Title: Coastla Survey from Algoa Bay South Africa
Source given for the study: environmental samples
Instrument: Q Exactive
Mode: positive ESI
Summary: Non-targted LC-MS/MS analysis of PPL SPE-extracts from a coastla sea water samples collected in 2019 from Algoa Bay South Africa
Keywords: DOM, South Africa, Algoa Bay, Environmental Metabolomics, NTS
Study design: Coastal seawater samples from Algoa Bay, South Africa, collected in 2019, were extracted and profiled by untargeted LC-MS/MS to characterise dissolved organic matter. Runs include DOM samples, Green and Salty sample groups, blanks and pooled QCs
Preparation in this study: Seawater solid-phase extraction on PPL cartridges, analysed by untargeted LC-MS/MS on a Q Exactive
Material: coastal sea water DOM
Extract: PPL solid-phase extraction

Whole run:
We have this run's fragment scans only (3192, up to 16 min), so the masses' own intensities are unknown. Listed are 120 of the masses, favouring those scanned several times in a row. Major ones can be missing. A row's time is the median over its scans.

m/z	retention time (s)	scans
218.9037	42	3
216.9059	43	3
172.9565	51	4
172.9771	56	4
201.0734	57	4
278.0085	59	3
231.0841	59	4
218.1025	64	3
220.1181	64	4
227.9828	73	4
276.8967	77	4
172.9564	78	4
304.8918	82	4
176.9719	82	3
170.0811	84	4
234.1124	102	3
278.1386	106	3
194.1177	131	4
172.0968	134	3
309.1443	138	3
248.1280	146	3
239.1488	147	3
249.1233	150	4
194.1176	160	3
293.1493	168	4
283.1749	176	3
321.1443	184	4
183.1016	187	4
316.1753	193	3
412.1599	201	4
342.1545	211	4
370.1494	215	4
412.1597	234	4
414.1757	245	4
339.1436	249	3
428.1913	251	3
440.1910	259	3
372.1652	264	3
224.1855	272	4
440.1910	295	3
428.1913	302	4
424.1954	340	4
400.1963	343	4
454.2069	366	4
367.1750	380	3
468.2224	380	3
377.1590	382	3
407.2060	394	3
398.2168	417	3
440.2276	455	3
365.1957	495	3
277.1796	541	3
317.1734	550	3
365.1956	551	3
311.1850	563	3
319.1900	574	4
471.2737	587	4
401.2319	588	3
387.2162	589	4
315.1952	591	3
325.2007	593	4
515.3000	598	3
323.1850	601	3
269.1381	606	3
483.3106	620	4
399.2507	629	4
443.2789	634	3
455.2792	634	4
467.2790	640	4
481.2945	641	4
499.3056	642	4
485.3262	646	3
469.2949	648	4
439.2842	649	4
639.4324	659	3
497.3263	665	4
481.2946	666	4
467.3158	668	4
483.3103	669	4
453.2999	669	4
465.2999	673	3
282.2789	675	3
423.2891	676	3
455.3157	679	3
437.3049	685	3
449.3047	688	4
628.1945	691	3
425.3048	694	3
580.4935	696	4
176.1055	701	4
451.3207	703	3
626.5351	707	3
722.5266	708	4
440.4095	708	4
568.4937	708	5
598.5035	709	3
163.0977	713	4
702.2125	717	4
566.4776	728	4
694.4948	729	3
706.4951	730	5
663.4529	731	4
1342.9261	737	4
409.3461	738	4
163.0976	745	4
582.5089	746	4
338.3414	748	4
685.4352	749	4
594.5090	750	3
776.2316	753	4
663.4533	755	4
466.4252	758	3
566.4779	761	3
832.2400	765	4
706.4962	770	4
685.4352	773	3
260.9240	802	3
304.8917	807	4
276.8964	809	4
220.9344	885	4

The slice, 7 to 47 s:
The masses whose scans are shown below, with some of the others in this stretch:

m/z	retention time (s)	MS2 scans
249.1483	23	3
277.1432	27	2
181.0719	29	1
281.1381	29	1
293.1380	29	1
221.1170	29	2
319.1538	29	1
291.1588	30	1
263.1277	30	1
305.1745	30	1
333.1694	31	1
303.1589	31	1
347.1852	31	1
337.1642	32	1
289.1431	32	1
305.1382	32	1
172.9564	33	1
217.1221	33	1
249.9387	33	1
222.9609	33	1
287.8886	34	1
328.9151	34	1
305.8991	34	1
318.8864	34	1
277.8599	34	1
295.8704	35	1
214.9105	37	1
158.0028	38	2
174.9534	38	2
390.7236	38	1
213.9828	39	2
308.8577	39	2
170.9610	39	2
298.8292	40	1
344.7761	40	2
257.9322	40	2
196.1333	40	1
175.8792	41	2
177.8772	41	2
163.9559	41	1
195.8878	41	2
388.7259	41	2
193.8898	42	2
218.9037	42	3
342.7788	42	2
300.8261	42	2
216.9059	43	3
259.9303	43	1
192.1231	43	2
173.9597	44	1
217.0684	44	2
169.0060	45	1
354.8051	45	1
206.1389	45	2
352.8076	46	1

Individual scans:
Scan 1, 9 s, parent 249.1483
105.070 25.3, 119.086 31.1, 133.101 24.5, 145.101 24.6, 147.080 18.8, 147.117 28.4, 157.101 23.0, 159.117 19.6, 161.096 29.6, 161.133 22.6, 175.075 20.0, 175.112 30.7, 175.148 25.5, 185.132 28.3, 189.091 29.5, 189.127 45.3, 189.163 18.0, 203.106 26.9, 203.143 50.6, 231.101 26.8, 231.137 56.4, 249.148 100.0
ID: Ion C15H21O3+, likely [M+H]+ of C15H20O3; structure open. Estimated probability 0.79.
Peak assignments:
m/z 105.070 C8H9+
m/z 119.086 C9H11+
m/z 147.080 C10H11O+
m/z 147.117 C11H15+
m/z 161.133 C12H17+ loss of C3H4O3
m/z 175.075 C11H11O2+ loss of C4H10O
m/z 175.148 C13H19+ loss of C2H2O3
m/z 185.132 C14H17+ loss of CH2O2 + H2O
m/z 189.091 C12H13O2+ loss of C3H8O
m/z 189.127 C13H17O+ loss of C2H4O2
m/z 203.106 C13H15O2+ loss of C2H6O
m/z 203.143 C14H19O+ loss of CH2O2
m/z 231.137 C15H19O2+ loss of H2O
m/z 249.148 precursor

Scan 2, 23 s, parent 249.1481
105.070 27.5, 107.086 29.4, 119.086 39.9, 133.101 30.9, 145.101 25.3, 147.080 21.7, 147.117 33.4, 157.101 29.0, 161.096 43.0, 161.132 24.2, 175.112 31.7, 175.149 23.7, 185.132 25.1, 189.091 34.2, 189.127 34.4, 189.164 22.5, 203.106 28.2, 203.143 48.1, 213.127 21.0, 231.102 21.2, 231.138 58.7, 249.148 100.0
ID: Ion C15H21O3+, likely [M+H]+ of C15H20O3; structure open. Estimated probability 0.98.
Peak assignments:
m/z 105.070 C8H9+
m/z 107.086 C8H11+
m/z 119.086 C9H11+
m/z 147.080 C10H11O+
m/z 147.117 C11H15+
m/z 161.132 C12H17+ loss of C3H4O3
m/z 175.149 C13H19+ loss of C2H2O3
m/z 185.132 C14H17+ loss of CH2O2 + H2O
m/z 189.091 C12H13O2+ loss of C3H8O
m/z 189.127 C13H17O+ loss of C2H4O2
m/z 203.106 C13H15O2+ loss of C2H6O
m/z 203.143 C14H19O+ loss of CH2O2
m/z 213.127 C15H17O+ loss of 2 H2O
m/z 231.138 C15H19O2+ loss of H2O
m/z 249.148 precursor

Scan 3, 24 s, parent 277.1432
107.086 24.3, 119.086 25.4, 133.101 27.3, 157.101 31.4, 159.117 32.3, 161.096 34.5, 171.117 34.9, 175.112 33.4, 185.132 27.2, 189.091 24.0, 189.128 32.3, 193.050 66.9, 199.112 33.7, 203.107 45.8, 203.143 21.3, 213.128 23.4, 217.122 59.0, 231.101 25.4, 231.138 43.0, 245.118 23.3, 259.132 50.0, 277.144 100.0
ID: Ion formula C16H21O4+; adduct and structure open. Estimated probability 1.00.
Peak assignments:
m/z 107.086 C8H11+
m/z 119.086 C9H11+
m/z 171.117 C13H15+
m/z 185.132 C14H17+ loss of C2H4O4
m/z 189.091 C12H13O2+ loss of C4H8O2
m/z 189.128 C13H17O+ loss of C3H4O3
m/z 193.050 C10H9O4+ loss of C6H12
m/z 199.112 C14H15O+ loss of C2H6O3
m/z 203.107 C13H15O2+ loss of C3H6O2
m/z 203.143 C14H19O+ loss of C2H2O3
m/z 213.128 C15H17O+ loss of CH2O2 + H2O
m/z 217.122 C14H17O2+ loss of C2H4O2
m/z 231.101 C14H15O3+ loss of C2H6O
m/z 231.138 C15H19O2+ loss of CH2O2
m/z 245.118 C15H17O3+ loss of CH4O
m/z 259.132 C16H19O3+ loss of H2O
m/z 277.144 precursor

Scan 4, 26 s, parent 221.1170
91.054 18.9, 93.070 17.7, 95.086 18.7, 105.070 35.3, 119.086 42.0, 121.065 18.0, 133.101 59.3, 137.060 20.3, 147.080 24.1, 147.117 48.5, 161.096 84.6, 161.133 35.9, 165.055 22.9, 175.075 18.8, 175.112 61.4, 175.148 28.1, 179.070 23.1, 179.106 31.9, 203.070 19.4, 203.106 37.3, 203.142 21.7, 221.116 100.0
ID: Ion formula C13H17O3+; adduct and structure open. Estimated probability 1.00.
Peak assignments:
m/z 91.054 C7H7+
m/z 93.070 C7H9+
m/z 95.086 C7H11+
m/z 105.070 C8H9+
m/z 119.086 C9H11+
m/z 121.065 C8H9O+
m/z 137.060 C8H9O2+ loss of C5H8O
m/z 147.080 C10H11O+ loss of C3H6O2
m/z 147.117 C11H15+ loss of C2H2O3
m/z 165.055 C9H9O3+ loss of C4H8
m/z 175.075 C11H11O2+ loss of C2H6O
m/z 179.070 C10H11O3+ loss of C3H6
m/z 179.106 C11H15O2+ loss of C2H2O
m/z 203.106 C13H15O2+ loss of H2O
m/z 221.116 precursor

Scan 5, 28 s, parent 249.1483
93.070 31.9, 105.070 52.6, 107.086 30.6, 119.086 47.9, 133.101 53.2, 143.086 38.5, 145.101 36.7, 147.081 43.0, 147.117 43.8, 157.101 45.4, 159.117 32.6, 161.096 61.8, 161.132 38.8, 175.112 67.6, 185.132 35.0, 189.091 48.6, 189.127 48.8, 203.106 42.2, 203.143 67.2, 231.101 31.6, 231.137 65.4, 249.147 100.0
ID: Ion C15H21O3+, likely [M+H]+ of C15H20O3; structure open. Estimated probability 0.84.
Peak assignments:
m/z 93.070 C7H9+
m/z 105.070 C8H9+
m/z 107.086 C8H11+
m/z 119.086 C9H11+
m/z 143.086 C11H11+
m/z 147.081 C10H11O+
m/z 147.117 C11H15+
m/z 161.132 C12H17+ loss of C3H4O3
m/z 185.132 C14H17+ loss of CH2O2 + H2O
m/z 189.091 C12H13O2+ loss of C3H8O
m/z 189.127 C13H17O+ loss of C2H4O2
m/z 203.106 C13H15O2+ loss of C2H6O
m/z 203.143 C14H19O+ loss of CH2O2
m/z 231.137 C15H19O2+ loss of H2O
m/z 249.147 precursor

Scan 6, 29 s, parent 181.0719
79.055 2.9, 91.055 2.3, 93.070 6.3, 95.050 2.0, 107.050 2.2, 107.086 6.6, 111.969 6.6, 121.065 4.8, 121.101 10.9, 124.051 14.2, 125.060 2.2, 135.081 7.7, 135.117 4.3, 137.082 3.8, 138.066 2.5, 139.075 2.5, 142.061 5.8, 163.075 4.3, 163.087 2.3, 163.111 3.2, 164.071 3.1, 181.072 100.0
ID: Ion C7H9N4O2+, likely [M+H]+ of C7H8N4O2; structure open.

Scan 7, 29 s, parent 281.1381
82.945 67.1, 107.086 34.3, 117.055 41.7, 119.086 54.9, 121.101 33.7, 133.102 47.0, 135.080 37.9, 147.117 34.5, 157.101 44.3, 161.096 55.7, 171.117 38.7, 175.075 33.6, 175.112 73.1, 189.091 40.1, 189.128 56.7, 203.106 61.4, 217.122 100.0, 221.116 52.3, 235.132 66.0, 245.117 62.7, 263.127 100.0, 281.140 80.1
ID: Ion C15H21O5+, likely [M+H]+ of C15H20O5; structure open. Estimated probability 0.92.
Peak assignments:
m/z 107.086 C8H11+
m/z 117.055 C5H9O3+
m/z 119.086 C9H11+
m/z 147.117 C11H15+
m/z 171.117 C13H15+
m/z 175.075 C11H11O2+
m/z 189.091 C12H13O2+ loss of C3H8O3
m/z 189.128 C13H17O+ loss of C2H4O4
m/z 203.106 C13H15O2+ loss of C2H6O3
m/z 217.122 C14H17O2+ loss of CH2O2 + H2O
m/z 221.116 C13H17O3+ loss of C2H4O2
m/z 235.132 C14H19O3+ loss of CH2O2
m/z 245.117 C15H17O3+ loss of 2 H2O
m/z 263.127 C15H19O4+ loss of H2O
m/z 281.140 precursor

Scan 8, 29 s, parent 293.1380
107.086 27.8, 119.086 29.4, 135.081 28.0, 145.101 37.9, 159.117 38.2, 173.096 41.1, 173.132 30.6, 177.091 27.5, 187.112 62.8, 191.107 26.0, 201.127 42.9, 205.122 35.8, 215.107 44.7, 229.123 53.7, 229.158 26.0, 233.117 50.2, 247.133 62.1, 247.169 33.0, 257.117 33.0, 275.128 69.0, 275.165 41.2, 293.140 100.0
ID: Ion formula C16H21O5+; adduct and structure open. Estimated probability 1.00.
Peak assignments:
m/z 107.086 C8H11+
m/z 119.086 C9H11+
m/z 173.132 C13H17+
m/z 177.091 C11H13O2+
m/z 191.107 C12H15O2+
m/z 201.127 C14H17O+ loss of C2H4O4
m/z 205.122 C13H17O2+ loss of C3H4O3
m/z 215.107 C14H15O2+ loss of C2H6O3
m/z 229.123 C15H17O2+ loss of CH2O2 + H2O
m/z 233.117 C14H17O3+ loss of C2H4O2
m/z 247.133 C15H19O3+ loss of CH2O2
m/z 257.117 C16H17O3+ loss of 2 H2O
m/z 275.128 C16H19O4+ loss of H2O
m/z 293.140 precursor

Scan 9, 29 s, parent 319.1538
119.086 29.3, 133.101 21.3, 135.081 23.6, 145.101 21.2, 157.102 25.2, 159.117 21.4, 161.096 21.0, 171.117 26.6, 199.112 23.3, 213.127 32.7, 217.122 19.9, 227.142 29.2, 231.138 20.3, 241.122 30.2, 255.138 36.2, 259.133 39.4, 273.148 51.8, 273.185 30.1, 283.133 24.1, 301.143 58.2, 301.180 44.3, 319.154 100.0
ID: Ion formula C18H23O5+; adduct and structure open. Estimated probability 0.99.
Peak assignments:
m/z 119.086 C9H11+
m/z 171.117 C13H15+
m/z 199.112 C14H15O+
m/z 213.127 C15H17O+
m/z 217.122 C14H17O2+
m/z 227.142 C16H19O+ loss of C2H4O4
m/z 231.138 C15H19O2+ loss of C3H4O3
m/z 241.122 C16H17O2+ loss of C2H6O3
m/z 255.138 C17H19O2+ loss of CH2O2 + H2O
m/z 259.133 C16H19O3+ loss of C2H4O2
m/z 273.148 C17H21O3+ loss of CH2O2
m/z 283.133 C18H19O3+ loss of 2 H2O
m/z 301.143 C18H21O4+ loss of H2O
m/z 319.154 precursor

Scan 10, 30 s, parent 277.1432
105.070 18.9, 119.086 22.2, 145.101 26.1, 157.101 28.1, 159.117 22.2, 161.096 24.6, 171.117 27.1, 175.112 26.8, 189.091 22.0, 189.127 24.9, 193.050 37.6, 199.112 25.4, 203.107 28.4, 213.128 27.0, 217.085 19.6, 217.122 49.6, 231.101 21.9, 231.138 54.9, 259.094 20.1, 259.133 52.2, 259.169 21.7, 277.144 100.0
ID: Ion formula C16H21O4+; adduct and structure open. Estimated probability 0.94.
Peak assignments:
m/z 105.070 C8H9+
m/z 119.086 C9H11+
m/z 171.117 C13H15+
m/z 189.091 C12H13O2+ loss of C4H8O2
m/z 189.127 C13H17O+ loss of C3H4O3
m/z 193.050 C10H9O4+ loss of C6H12
m/z 199.112 C14H15O+ loss of C2H6O3
m/z 203.107 C13H15O2+ loss of C3H6O2
m/z 213.128 C15H17O+ loss of CH2O2 + H2O
m/z 217.085 C13H13O3+ loss of C3H8O
m/z 217.122 C14H17O2+ loss of C2H4O2
m/z 231.101 C14H15O3+ loss of C2H6O
m/z 231.138 C15H19O2+ loss of CH2O2
m/z 259.133 C16H19O3+ loss of H2O
m/z 277.144 precursor

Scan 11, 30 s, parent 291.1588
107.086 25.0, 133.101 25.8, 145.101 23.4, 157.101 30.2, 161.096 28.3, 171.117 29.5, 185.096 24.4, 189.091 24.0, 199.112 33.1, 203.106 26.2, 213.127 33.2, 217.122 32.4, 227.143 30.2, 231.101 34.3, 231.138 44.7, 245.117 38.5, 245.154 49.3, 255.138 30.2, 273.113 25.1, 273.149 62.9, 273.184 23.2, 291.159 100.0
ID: Ion formula C17H23O4+; adduct and structure open. Estimated probability 0.99.
Peak assignments:
m/z 107.086 C8H11+
m/z 171.117 C13H15+
m/z 185.096 C13H13O+
m/z 189.091 C12H13O2+
m/z 199.112 C14H15O+ loss of C3H8O3
m/z 203.106 C13H15O2+ loss of C4H8O2
m/z 213.127 C15H17O+ loss of C2H6O3
m/z 217.122 C14H17O2+ loss of C3H6O2
m/z 227.143 C16H19O+ loss of CH2O2 + H2O
m/z 231.101 C14H15O3+ loss of C3H8O
m/z 231.138 C15H19O2+ loss of C2H4O2
m/z 245.117 C15H17O3+ loss of C2H6O
m/z 245.154 C16H21O2+ loss of CH2O2
m/z 255.138 C17H19O2+ loss of 2 H2O
m/z 273.149 C17H21O3+ loss of H2O
m/z 291.159 precursor

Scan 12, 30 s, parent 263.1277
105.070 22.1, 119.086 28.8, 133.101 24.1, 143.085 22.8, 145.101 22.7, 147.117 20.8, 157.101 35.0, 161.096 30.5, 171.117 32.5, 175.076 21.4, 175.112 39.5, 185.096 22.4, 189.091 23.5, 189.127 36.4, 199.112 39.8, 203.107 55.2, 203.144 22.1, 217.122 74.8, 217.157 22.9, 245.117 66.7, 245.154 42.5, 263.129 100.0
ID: Ion formula C15H19O4+; adduct and structure open. Estimated probability 1.00.
Peak assignments:
m/z 105.070 C8H9+
m/z 119.086 C9H11+
m/z 143.085 C11H11+
m/z 147.117 C11H15+
m/z 171.117 C13H15+ loss of C2H4O4
m/z 175.076 C11H11O2+ loss of C4H8O2
m/z 185.096 C13H13O+ loss of C2H6O3
m/z 189.091 C12H13O2+ loss of C3H6O2
m/z 189.127 C13H17O+ loss of C2H2O3
m/z 199.112 C14H15O+ loss of CH2O2 + H2O
m/z 203.107 C13H15O2+ loss of C2H4O2
m/z 217.122 C14H17O2+ loss of CH2O2
m/z 245.117 C15H17O3+ loss of H2O
m/z 263.129 precursor

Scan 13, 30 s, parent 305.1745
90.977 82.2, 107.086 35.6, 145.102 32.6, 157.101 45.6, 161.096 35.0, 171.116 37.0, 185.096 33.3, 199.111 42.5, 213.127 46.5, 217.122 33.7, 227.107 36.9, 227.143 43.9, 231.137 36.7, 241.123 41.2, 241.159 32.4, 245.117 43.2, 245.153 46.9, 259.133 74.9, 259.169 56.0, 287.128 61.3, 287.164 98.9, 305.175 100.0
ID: Ion formula C18H25O4+; adduct and structure open. Estimated probability 1.00.
Peak assignments:
m/z 107.086 C8H11+
m/z 171.116 C13H15+
m/z 185.096 C13H13O+
m/z 199.111 C14H15O+
m/z 213.127 C15H17O+ loss of C3H8O3
m/z 217.122 C14H17O2+ loss of C4H8O2
m/z 227.107 C15H15O2+
m/z 227.143 C16H19O+ loss of C2H6O3
m/z 231.137 C15H19O2+ loss of C3H6O2
m/z 241.123 C16H17O2+
m/z 241.159 C17H21O+ loss of CH2O2 + H2O
m/z 245.117 C15H17O3+ loss of C3H8O
m/z 245.153 C16H21O2+ loss of C2H4O2
m/z 259.133 C16H19O3+ loss of C2H6O
m/z 259.169 C17H23O2+ loss of CH2O2
m/z 287.164 C18H23O3+ loss of H2O
m/z 305.175 precursor

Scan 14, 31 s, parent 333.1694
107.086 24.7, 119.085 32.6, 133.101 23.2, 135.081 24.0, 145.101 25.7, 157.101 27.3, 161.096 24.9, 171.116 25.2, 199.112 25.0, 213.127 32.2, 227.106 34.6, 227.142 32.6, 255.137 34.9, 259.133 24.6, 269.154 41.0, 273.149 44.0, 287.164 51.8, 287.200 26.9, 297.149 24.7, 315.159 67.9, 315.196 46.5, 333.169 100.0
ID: Ion formula C19H25O5+; adduct and structure open. Estimated probability 1.00.
Peak assignments:
m/z 107.086 C8H11+
m/z 119.085 C9H11+
m/z 171.116 C13H15+
m/z 199.112 C14H15O+
m/z 213.127 C15H17O+
m/z 227.106 C15H15O2+
m/z 227.142 C16H19O+
m/z 255.137 C17H19O2+ loss of C2H6O3
m/z 259.133 C16H19O3+ loss of C3H6O2
m/z 269.154 C18H21O2+ loss of CH2O2 + H2O
m/z 273.149 C17H21O3+ loss of C2H4O2
m/z 287.164 C18H23O3+ loss of CH2O2
m/z 297.149 C19H21O3+ loss of 2 H2O
m/z 315.159 C19H23O4+ loss of H2O
m/z 333.169 precursor

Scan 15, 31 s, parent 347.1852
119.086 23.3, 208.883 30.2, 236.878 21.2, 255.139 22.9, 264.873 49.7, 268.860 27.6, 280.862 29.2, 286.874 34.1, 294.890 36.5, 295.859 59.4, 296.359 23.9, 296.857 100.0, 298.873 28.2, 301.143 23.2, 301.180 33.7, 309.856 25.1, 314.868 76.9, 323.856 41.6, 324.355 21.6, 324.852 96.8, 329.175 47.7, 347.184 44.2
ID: Best ion formula, uncertain: C20H27O5+. Some main peaks are unassigned, so the spectrum may be mixed.

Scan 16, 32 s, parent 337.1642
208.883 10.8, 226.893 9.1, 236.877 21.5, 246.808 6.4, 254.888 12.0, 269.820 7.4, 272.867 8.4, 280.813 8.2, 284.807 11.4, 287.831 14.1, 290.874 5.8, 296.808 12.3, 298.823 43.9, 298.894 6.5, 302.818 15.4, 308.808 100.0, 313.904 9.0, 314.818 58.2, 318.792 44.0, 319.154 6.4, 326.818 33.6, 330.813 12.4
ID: Best ion formula, uncertain: C18H25O6+. This ion alone may not settle the call. Some main peaks are unassigned, so the spectrum may be mixed.

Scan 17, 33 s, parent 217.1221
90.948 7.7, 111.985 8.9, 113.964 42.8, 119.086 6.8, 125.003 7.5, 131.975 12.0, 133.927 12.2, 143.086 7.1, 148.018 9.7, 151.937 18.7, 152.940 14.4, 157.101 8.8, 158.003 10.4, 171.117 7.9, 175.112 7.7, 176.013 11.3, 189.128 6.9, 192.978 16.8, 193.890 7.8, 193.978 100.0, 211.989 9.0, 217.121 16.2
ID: Ion formula C14H17O2+; adduct and structure open. This ion alone may not settle the call. Some main peaks are unassigned, so the spectrum may be mixed.

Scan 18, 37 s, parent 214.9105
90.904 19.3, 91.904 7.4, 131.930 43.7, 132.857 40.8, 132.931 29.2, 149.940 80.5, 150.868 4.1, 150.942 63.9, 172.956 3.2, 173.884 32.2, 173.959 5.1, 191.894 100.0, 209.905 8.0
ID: Reads as inorganic or metal-containing ion. Estimated probability 0.65.

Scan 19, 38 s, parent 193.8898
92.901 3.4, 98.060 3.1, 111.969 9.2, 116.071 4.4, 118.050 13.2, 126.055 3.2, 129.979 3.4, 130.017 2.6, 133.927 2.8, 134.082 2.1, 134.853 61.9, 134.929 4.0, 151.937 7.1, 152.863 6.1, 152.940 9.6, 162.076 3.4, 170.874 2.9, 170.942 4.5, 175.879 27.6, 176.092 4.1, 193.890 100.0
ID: Reads as inorganic or metal-containing ion. Estimated probability 0.80.

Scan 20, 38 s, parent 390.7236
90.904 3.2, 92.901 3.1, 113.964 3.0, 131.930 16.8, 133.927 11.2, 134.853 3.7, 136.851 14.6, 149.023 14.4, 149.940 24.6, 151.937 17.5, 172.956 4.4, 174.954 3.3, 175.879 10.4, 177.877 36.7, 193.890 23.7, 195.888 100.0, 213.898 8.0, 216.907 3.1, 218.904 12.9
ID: Reads as inorganic or metal-containing ion. Estimated probability 0.65.

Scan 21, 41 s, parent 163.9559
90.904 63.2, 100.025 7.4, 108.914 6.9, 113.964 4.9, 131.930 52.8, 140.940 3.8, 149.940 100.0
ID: Reads as inorganic or metal-containing ion. Estimated probability 0.80.

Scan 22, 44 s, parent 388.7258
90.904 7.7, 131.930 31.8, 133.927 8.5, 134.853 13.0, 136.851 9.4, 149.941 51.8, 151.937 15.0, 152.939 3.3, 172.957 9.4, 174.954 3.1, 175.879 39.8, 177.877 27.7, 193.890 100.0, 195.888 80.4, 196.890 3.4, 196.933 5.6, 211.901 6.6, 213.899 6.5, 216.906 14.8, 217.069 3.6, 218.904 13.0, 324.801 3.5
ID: Reads as inorganic or metal-containing ion. Estimated probability 0.80.

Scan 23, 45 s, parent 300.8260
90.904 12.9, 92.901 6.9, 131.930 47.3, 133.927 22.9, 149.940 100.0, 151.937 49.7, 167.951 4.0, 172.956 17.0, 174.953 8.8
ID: Reads as inorganic or metal-containing ion. Estimated probability 0.80.

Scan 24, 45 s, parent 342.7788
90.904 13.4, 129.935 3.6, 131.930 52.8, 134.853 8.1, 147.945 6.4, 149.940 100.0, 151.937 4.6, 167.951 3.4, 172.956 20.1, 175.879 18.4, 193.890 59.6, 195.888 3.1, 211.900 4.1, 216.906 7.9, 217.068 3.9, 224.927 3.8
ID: Reads as inorganic or metal-containing ion. Estimated probability 0.80.

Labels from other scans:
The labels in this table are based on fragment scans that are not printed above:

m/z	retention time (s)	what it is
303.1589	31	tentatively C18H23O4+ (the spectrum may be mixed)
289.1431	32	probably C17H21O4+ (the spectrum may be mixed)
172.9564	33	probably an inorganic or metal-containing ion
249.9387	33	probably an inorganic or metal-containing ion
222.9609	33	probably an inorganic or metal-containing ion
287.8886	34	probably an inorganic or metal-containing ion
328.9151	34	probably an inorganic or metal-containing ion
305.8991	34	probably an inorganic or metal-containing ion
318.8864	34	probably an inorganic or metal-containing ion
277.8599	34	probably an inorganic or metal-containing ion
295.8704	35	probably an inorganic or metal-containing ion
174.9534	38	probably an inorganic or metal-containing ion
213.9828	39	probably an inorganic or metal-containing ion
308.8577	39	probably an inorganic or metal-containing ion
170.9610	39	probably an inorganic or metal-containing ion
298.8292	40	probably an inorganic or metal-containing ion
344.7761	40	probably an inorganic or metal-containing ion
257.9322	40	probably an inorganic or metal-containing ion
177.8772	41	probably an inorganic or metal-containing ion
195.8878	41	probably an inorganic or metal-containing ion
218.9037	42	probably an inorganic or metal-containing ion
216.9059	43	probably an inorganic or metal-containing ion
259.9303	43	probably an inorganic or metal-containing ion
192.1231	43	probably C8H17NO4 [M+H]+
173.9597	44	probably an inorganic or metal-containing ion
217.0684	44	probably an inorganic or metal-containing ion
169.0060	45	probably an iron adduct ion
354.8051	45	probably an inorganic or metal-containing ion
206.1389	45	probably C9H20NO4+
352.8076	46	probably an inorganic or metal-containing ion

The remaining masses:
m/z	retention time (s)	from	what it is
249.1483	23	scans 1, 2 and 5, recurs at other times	probably C15H20O3 [M+H]+ (perhaps background, or a peak's tail)
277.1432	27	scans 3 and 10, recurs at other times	C16H21O4+ (perhaps background, or a peak's tail)
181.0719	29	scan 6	probably C7H8N4O2 [M+H]+
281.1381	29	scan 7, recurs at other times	probably C15H20O5 [M+H]+ (perhaps background, or a peak's tail)
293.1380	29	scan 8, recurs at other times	C16H21O5+ (perhaps background, or a peak's tail)
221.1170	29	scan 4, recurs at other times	C13H17O3+ (perhaps background, or a peak's tail)
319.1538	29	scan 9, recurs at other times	C18H23O5+ (perhaps background, or a peak's tail)
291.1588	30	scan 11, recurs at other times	C17H23O4+ (perhaps background, or a peak's tail)
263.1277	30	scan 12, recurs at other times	C15H19O4+ (perhaps background, or a peak's tail)
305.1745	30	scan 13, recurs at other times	C18H25O4+ (perhaps background, or a peak's tail)
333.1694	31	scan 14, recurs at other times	C19H25O5+ (perhaps background, or a peak's tail)
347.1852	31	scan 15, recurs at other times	tentatively C20H27O5+ (the spectrum may be mixed) (perhaps background, or a peak's tail)
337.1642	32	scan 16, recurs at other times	tentatively C18H25O6+ (the spectrum may be mixed) (perhaps background, or a peak's tail)
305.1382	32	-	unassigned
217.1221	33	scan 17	probably C14H17O2+ (the spectrum may be mixed)
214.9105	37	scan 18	probably an inorganic or metal-containing ion
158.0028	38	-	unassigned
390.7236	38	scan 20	probably an inorganic or metal-containing ion
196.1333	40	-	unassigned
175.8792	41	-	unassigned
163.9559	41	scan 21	probably an inorganic or metal-containing ion
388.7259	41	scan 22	probably an inorganic or metal-containing ion
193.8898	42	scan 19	probably an inorganic or metal-containing ion
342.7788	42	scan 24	probably an inorganic or metal-containing ion
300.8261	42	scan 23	probably an inorganic or metal-containing ion